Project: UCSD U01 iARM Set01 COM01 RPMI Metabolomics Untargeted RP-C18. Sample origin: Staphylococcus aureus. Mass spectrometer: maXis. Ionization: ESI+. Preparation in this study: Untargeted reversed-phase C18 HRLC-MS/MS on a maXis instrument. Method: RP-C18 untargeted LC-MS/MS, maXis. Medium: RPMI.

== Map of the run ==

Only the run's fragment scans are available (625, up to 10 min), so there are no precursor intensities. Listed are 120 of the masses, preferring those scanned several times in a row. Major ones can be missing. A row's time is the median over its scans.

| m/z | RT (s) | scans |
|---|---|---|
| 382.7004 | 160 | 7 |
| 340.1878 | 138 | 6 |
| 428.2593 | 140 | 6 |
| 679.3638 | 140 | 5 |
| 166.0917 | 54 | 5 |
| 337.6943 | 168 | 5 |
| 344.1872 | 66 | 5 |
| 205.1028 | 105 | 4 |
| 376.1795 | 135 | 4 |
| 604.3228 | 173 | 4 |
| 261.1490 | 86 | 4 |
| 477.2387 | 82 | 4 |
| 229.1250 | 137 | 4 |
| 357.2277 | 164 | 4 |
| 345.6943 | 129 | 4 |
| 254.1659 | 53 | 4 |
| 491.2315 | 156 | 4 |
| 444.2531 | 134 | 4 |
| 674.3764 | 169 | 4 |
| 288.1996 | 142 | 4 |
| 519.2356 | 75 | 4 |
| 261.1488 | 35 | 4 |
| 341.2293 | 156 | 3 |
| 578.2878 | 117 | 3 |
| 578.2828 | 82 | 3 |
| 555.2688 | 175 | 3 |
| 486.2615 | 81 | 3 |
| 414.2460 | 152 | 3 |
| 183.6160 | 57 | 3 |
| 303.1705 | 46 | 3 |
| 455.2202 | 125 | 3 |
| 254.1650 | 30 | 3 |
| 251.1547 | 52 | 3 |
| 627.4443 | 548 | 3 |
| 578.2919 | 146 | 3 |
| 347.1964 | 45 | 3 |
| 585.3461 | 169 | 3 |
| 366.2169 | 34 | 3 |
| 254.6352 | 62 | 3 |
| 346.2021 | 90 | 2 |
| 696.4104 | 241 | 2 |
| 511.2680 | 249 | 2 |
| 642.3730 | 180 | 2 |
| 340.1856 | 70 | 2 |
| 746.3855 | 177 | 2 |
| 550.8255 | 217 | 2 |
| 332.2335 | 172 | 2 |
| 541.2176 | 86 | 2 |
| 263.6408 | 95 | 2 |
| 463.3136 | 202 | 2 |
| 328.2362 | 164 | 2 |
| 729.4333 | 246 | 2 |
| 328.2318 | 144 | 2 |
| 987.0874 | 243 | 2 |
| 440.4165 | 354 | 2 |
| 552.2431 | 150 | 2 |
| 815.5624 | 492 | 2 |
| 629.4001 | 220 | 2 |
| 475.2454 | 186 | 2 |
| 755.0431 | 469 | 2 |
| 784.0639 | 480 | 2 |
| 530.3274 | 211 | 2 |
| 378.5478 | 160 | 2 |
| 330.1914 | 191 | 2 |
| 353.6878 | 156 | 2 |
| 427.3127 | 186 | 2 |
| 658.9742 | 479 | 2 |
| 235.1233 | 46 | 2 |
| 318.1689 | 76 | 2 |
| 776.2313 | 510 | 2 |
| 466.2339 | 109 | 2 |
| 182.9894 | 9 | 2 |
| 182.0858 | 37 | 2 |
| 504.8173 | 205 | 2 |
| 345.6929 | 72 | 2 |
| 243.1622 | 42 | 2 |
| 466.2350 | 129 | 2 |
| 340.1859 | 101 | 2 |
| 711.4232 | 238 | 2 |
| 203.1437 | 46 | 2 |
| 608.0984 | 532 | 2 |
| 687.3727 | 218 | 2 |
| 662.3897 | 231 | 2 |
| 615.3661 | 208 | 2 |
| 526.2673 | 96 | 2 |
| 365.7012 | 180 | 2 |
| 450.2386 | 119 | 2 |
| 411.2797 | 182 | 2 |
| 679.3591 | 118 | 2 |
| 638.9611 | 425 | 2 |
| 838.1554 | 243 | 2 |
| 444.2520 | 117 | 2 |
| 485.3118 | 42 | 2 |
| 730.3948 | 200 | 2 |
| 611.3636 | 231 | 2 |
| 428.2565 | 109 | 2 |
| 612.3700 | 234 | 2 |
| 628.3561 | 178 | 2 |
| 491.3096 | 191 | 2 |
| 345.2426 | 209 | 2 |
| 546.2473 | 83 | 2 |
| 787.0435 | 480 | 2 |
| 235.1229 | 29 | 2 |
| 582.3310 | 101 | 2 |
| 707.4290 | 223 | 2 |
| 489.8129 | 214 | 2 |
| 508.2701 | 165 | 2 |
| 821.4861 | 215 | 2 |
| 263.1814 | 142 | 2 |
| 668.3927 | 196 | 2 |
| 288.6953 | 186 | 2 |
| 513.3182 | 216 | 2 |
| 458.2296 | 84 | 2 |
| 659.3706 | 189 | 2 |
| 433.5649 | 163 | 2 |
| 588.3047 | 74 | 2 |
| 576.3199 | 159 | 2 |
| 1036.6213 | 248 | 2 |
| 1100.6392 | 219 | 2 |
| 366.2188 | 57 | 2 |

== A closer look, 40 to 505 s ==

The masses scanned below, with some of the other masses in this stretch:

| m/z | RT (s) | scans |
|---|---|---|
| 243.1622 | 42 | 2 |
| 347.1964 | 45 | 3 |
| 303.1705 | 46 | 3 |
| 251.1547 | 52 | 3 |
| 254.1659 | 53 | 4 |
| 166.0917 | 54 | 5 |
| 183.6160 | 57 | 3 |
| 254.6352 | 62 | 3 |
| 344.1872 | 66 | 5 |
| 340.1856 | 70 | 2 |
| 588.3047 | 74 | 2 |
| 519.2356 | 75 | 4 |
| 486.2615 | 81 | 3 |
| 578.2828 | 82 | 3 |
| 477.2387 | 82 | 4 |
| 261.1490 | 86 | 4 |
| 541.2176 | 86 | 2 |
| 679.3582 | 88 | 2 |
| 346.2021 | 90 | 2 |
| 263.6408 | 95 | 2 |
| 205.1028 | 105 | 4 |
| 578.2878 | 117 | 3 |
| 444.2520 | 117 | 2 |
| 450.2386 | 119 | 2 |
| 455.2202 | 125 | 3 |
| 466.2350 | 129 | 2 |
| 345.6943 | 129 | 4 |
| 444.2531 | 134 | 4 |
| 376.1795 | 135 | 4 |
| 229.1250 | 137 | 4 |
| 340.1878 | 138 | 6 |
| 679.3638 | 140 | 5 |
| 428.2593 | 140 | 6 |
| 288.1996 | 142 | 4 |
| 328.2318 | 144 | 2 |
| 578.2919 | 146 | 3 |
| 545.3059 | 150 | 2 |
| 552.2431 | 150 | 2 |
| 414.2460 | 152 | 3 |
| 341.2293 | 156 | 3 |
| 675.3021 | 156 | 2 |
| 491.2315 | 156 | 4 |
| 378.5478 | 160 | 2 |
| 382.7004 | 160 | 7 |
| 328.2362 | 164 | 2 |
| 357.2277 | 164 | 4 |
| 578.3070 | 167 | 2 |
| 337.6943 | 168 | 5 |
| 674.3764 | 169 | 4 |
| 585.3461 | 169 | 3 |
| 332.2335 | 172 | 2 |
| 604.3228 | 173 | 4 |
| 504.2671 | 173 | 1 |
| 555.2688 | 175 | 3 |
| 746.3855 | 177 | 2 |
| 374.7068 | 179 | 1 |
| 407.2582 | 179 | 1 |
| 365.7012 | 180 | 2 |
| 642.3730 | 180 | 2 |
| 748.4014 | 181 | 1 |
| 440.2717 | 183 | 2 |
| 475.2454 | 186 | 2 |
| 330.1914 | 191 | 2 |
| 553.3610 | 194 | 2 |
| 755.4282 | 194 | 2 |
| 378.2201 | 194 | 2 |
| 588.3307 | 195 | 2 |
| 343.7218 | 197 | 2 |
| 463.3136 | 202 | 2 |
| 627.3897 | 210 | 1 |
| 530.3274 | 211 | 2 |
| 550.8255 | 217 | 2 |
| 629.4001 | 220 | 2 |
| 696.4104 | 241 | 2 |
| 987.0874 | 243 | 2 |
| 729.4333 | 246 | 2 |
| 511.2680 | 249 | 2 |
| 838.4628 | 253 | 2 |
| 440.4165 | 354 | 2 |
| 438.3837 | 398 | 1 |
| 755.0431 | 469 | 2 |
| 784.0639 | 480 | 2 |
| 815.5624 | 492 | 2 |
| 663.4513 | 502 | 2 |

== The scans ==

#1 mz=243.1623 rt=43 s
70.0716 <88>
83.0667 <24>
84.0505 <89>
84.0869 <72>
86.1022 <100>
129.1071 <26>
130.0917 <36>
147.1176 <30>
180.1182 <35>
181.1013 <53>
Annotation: No formula scored well. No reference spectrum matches.

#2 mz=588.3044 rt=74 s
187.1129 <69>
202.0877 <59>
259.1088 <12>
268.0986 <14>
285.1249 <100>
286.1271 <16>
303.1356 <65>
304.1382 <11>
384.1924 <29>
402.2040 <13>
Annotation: Ion C24H42N7O10+, likely [M+H]+ of C24H41N7O10; structure open. (p = 0.96). Likely class: Carboxylic acids and derivatives.
Assigned peaks: 402.2040: C21H28N3O5+; 259.1088: C14H15N2O3+; 187.1129: C13H15O+

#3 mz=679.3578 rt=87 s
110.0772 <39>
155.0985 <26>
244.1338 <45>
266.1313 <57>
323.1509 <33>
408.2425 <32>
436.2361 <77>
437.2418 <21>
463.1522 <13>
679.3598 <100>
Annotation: Ion C29H47N10O9+, likely [M+H]+ of C29H46N10O9; structure open. (p = 0.91).
Chance of each structure for C29H46N10O9 [M+H]+: CC(C)CC(NC(=O)CNC(=O)C(CCC(N)=O)NC(=O)C(N)Cc1cnc[nH]1)C(=O)N1CCCC1C(=O)NC(CCC(N)=O)C(=O)O (46%); CCC(C)C(NC(=O)CNC(=O)C(CCC(N)=O)NC(=O)C(N)Cc1cnc[nH]1)C(=O)N1CCCC1C(=O)NC(CCC(N)=O)C(=O)O (in silico) (5%); something else (49%)
Assigned peaks: 679.3598: C29H47N10O9+ precursor; 244.1338: C15H18NO2+

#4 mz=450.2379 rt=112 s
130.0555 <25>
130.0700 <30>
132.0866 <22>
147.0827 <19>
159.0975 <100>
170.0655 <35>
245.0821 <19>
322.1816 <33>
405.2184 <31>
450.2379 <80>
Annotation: Ion formula probably C19H33N5NaO6+. This scan alone may not settle the call.

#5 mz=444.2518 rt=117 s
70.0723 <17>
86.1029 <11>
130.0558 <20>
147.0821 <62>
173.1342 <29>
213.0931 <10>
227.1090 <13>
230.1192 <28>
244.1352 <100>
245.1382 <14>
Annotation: Ion C19H34N5O7+, likely [M+H]+ of C19H33N5O7; structure open. This scan alone may not settle the call. (p = 0.71).
Chance of each structure for C19H33N5O7 [M+H]+: CCC(C)C(NC(=O)C(N)CO)C(=O)N1CCCC1C(=O)NC(CCC(N)=O)C(=O)O (in silico) (8%); CC(C)CC(NC(=O)C(N)CO)C(=O)N1CCCC1C(=O)NC(CCC(N)=O)C(=O)O (in silico) (4%); something else (88%)
Assigned peaks: 244.1352: C15H18NO2+; 230.1192: C14H16NO2+; 227.1090: C15H15O2+; 213.0931: C14H13O2+; 173.1342: C13H17+; 147.0821: C10H11O+

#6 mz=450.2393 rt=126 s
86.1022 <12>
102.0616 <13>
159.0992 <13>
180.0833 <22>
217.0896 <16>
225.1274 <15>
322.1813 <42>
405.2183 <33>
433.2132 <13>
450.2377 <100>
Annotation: Neutral losses: NH3 to 433.2132, CH3NO to 405.2183. Tentative formulas, best first: C23H36N3O4S+ 0.10. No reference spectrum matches.

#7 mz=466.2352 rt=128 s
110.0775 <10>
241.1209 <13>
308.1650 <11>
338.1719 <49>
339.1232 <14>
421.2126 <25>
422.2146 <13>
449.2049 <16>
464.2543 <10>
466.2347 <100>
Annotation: Ion formula probably C26H32N3O5+. (p = 0.51).
Assigned peaks: 466.2347: C26H32N3O5+ precursor; 449.2049: C26H29N2O5+; 421.2126: C25H29N2O4+; 339.1232: C20H19O5+; 308.1650: C20H22NO2+

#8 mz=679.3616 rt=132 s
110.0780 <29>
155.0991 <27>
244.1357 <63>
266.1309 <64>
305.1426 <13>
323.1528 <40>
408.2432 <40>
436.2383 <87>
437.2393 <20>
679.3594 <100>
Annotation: Ion C29H47N10O9+, likely [M+H]+ of C29H46N10O9; structure open. (p = 0.94).
Chance of each structure for C29H46N10O9 [M+H]+: CC(C)CC(NC(=O)CNC(=O)C(CCC(N)=O)NC(=O)C(N)Cc1cnc[nH]1)C(=O)N1CCCC1C(=O)NC(CCC(N)=O)C(=O)O (46%); CCC(C)C(NC(=O)CNC(=O)C(CCC(N)=O)NC(=O)C(N)Cc1cnc[nH]1)C(=O)N1CCCC1C(=O)NC(CCC(N)=O)C(=O)O (in silico) (5%); something else (49%)

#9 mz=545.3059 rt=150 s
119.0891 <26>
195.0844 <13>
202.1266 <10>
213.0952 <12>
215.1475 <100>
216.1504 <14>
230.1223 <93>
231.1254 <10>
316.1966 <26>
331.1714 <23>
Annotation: Tentative formulas, best first: C30H45N2O5S+ 0.23. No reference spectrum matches.

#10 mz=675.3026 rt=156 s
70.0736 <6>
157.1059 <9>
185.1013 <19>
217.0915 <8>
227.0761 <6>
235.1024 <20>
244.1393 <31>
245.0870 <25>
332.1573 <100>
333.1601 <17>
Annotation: Tentative formulas, best first: C37H47N4O4S2+ 0.12. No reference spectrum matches.

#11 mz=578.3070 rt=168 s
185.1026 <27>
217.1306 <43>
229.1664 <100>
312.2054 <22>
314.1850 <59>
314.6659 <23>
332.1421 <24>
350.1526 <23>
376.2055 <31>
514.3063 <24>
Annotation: Ion formula probably C24H44N5O11+. This ion alone may not settle the call. (p = 0.70).
Assigned peaks: 229.1664: C10H21N4O2+; 217.1306: C8H17N4O3+; 185.1026: C7H13N4O2+

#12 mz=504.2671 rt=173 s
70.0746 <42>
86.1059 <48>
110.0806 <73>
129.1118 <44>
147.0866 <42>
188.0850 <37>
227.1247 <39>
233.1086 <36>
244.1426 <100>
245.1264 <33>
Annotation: No formula scored well. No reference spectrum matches.

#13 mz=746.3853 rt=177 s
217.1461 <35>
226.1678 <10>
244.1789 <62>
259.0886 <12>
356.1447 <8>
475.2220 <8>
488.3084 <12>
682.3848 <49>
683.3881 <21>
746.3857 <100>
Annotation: No formula scored well. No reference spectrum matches.

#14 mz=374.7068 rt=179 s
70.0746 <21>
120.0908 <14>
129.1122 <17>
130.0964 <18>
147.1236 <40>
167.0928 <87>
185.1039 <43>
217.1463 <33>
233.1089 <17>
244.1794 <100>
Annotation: By mass alone: 147.1236 C5H15N4O+, 129.1122 C5H13N4+. No formula scored well. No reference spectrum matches.

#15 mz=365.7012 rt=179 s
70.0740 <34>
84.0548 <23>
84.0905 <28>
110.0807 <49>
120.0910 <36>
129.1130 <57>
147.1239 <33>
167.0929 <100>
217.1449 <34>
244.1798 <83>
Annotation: By mass alone: 147.1239 C5H15N4O+. No formula scored well. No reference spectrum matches.

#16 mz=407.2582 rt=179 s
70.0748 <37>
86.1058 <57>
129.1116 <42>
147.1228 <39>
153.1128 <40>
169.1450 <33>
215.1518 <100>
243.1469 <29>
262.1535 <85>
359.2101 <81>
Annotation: No formula scored well. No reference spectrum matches.

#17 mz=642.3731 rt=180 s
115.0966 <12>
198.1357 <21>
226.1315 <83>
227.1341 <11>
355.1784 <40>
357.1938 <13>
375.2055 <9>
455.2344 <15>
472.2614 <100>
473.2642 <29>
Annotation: By mass alone: 115.0966 C4H11N4+. No formula scored well. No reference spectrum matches.

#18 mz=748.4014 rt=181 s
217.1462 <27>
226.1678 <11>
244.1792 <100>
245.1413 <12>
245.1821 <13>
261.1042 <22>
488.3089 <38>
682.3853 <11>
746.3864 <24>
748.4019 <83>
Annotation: Ion C40H52F2N7O5+; neutral C40H51F2N7O5, RDBE 18; structure open.

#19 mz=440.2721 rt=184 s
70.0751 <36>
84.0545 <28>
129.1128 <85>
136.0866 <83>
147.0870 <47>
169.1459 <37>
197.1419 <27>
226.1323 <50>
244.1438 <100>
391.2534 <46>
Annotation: No formula scored well. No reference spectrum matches.

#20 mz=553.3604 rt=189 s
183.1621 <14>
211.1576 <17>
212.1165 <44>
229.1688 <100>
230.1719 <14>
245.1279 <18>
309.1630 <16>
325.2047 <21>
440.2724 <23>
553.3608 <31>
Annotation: Tentative formulas, best first: C28H49N4O7+ 0.20. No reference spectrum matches.

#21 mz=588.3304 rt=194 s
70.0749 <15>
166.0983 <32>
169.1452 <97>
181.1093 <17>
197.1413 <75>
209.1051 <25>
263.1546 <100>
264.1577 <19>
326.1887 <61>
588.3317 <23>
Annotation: Tentative formulas, best first: C31H46N3O8+ 0.13. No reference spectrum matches.

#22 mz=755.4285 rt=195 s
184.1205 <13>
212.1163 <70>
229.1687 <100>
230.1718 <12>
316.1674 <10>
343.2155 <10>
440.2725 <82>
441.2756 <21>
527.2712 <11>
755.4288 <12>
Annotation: No formula scored well. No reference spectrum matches.

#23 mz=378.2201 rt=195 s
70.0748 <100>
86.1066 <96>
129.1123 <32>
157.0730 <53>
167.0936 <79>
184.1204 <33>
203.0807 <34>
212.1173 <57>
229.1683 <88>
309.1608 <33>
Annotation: By mass alone: 129.1123 C5H13N4+. No formula scored well. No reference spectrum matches.

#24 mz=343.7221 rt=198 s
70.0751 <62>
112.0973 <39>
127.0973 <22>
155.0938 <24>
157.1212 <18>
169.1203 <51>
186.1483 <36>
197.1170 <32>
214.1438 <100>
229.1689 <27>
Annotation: No formula scored well. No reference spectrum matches.

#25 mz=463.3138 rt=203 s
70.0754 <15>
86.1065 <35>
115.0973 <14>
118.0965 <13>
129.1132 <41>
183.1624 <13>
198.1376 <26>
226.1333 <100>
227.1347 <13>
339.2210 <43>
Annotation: By mass alone: 118.0965 C4H12N3O+. No formula scored well. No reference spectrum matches.

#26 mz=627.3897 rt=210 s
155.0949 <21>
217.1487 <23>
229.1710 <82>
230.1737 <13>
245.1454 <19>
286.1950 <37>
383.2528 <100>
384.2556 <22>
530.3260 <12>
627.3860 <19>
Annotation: No formula scored well. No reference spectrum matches.

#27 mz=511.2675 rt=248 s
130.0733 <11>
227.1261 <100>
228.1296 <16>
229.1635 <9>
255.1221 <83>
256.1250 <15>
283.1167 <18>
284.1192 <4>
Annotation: No formula scored well. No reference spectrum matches.

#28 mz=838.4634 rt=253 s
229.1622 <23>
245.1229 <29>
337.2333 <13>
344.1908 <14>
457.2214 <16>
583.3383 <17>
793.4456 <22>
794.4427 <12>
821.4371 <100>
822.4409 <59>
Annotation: Neutral losses: NH3 to 821.4371, CH3NO to 793.4456. No formula scored well. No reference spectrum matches.

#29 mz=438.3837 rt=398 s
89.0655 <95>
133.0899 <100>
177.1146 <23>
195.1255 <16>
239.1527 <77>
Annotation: Ion formula probably C23H52NO6+.

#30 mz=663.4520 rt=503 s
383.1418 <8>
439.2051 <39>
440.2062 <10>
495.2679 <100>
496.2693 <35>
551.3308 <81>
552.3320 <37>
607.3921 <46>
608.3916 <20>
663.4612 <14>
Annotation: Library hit: Tris(2,4-di-tert-butylphenyl)phosphate; C42H63O4P; [M+H]+; CC(C)(C)c1ccc(OP(=O)(Oc2ccc(C(C)(C)C)cc2C(C)(C)C)Oc2ccc(C(C)(C)C)cc2C(C)(C)C)c(C(C)(C)C)c1.
Assigned peaks: 663.4612: C42H64O4P+ precursor; 607.3921: C38H56O4P+; 551.3308: C34H48O4P+; 495.2679: C30H40O4P+; 439.2051: C26H32O4P+; 383.1418: C22H24O4P+

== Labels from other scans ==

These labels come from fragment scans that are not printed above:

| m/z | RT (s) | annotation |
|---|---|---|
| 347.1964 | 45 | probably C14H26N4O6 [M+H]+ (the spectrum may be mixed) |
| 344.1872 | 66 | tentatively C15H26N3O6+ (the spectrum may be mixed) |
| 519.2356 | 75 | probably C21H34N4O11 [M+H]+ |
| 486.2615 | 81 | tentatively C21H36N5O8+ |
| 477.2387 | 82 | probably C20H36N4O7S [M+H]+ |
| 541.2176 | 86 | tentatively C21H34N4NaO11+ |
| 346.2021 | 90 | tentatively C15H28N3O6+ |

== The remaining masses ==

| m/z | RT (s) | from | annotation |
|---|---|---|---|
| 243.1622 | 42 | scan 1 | unlabelled |
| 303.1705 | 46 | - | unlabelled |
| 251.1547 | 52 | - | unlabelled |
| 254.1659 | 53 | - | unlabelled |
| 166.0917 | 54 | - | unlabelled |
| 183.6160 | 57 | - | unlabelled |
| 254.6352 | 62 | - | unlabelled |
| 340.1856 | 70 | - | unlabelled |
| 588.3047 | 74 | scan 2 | probably C24H41N7O10 [M+H]+ |
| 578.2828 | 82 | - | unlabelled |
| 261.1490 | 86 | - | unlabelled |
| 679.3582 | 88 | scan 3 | probably C29H46N10O9 [M+H]+ |
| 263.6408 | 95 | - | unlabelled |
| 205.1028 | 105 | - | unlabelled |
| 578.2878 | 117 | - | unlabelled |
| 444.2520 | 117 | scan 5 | probably C19H33N5O7 [M+H]+ |
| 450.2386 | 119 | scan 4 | tentatively C19H33N5NaO6+ |
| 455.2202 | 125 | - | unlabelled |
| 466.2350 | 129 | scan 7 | tentatively C26H32N3O5+ |
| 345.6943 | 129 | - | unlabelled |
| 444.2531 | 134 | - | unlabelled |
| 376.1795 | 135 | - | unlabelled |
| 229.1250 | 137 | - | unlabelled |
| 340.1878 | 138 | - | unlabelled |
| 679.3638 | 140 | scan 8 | probably C29H46N10O9 [M+H]+ |
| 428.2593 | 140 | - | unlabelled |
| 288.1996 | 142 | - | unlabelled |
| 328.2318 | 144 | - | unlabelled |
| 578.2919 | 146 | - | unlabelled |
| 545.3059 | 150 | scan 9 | unlabelled |
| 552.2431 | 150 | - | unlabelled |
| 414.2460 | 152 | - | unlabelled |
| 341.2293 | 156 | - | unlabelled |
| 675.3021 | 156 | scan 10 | unlabelled |
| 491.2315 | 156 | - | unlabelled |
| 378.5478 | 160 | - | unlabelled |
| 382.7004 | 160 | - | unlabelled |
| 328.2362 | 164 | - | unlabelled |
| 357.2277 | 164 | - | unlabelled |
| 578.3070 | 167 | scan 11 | tentatively C24H44N5O11+ |
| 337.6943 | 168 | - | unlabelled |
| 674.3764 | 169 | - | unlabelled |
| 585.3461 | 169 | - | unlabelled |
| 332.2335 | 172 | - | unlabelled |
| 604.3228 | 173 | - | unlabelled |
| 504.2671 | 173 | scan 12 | unlabelled |
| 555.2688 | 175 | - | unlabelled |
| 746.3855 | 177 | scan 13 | unlabelled |
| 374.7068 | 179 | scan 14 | unlabelled |
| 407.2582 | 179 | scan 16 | unlabelled |
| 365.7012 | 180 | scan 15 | unlabelled |
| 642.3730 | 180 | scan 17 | unlabelled |
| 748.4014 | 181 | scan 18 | C40H52F2N7O5+ |
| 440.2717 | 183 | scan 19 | unlabelled |
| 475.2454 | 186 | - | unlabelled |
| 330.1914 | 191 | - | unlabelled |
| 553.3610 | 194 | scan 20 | unlabelled |
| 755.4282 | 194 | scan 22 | unlabelled |
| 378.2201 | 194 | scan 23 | unlabelled |
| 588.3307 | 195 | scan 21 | unlabelled |
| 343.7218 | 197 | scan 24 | unlabelled |
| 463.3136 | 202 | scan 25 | unlabelled |
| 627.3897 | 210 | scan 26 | unlabelled |
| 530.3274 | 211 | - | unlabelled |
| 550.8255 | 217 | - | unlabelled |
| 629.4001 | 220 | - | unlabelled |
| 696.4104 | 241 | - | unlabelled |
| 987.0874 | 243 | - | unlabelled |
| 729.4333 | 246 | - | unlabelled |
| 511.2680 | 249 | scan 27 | unlabelled |
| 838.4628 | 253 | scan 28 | unlabelled |
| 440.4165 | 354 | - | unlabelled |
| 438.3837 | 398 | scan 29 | tentatively C23H52NO6+ |
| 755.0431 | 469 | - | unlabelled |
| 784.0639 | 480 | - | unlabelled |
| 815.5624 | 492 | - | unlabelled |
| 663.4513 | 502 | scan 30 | putatively Tris(2,4-di-tert-butylphenyl)phosphate, C42H63O4P [M+H]+, usually a lab contaminant |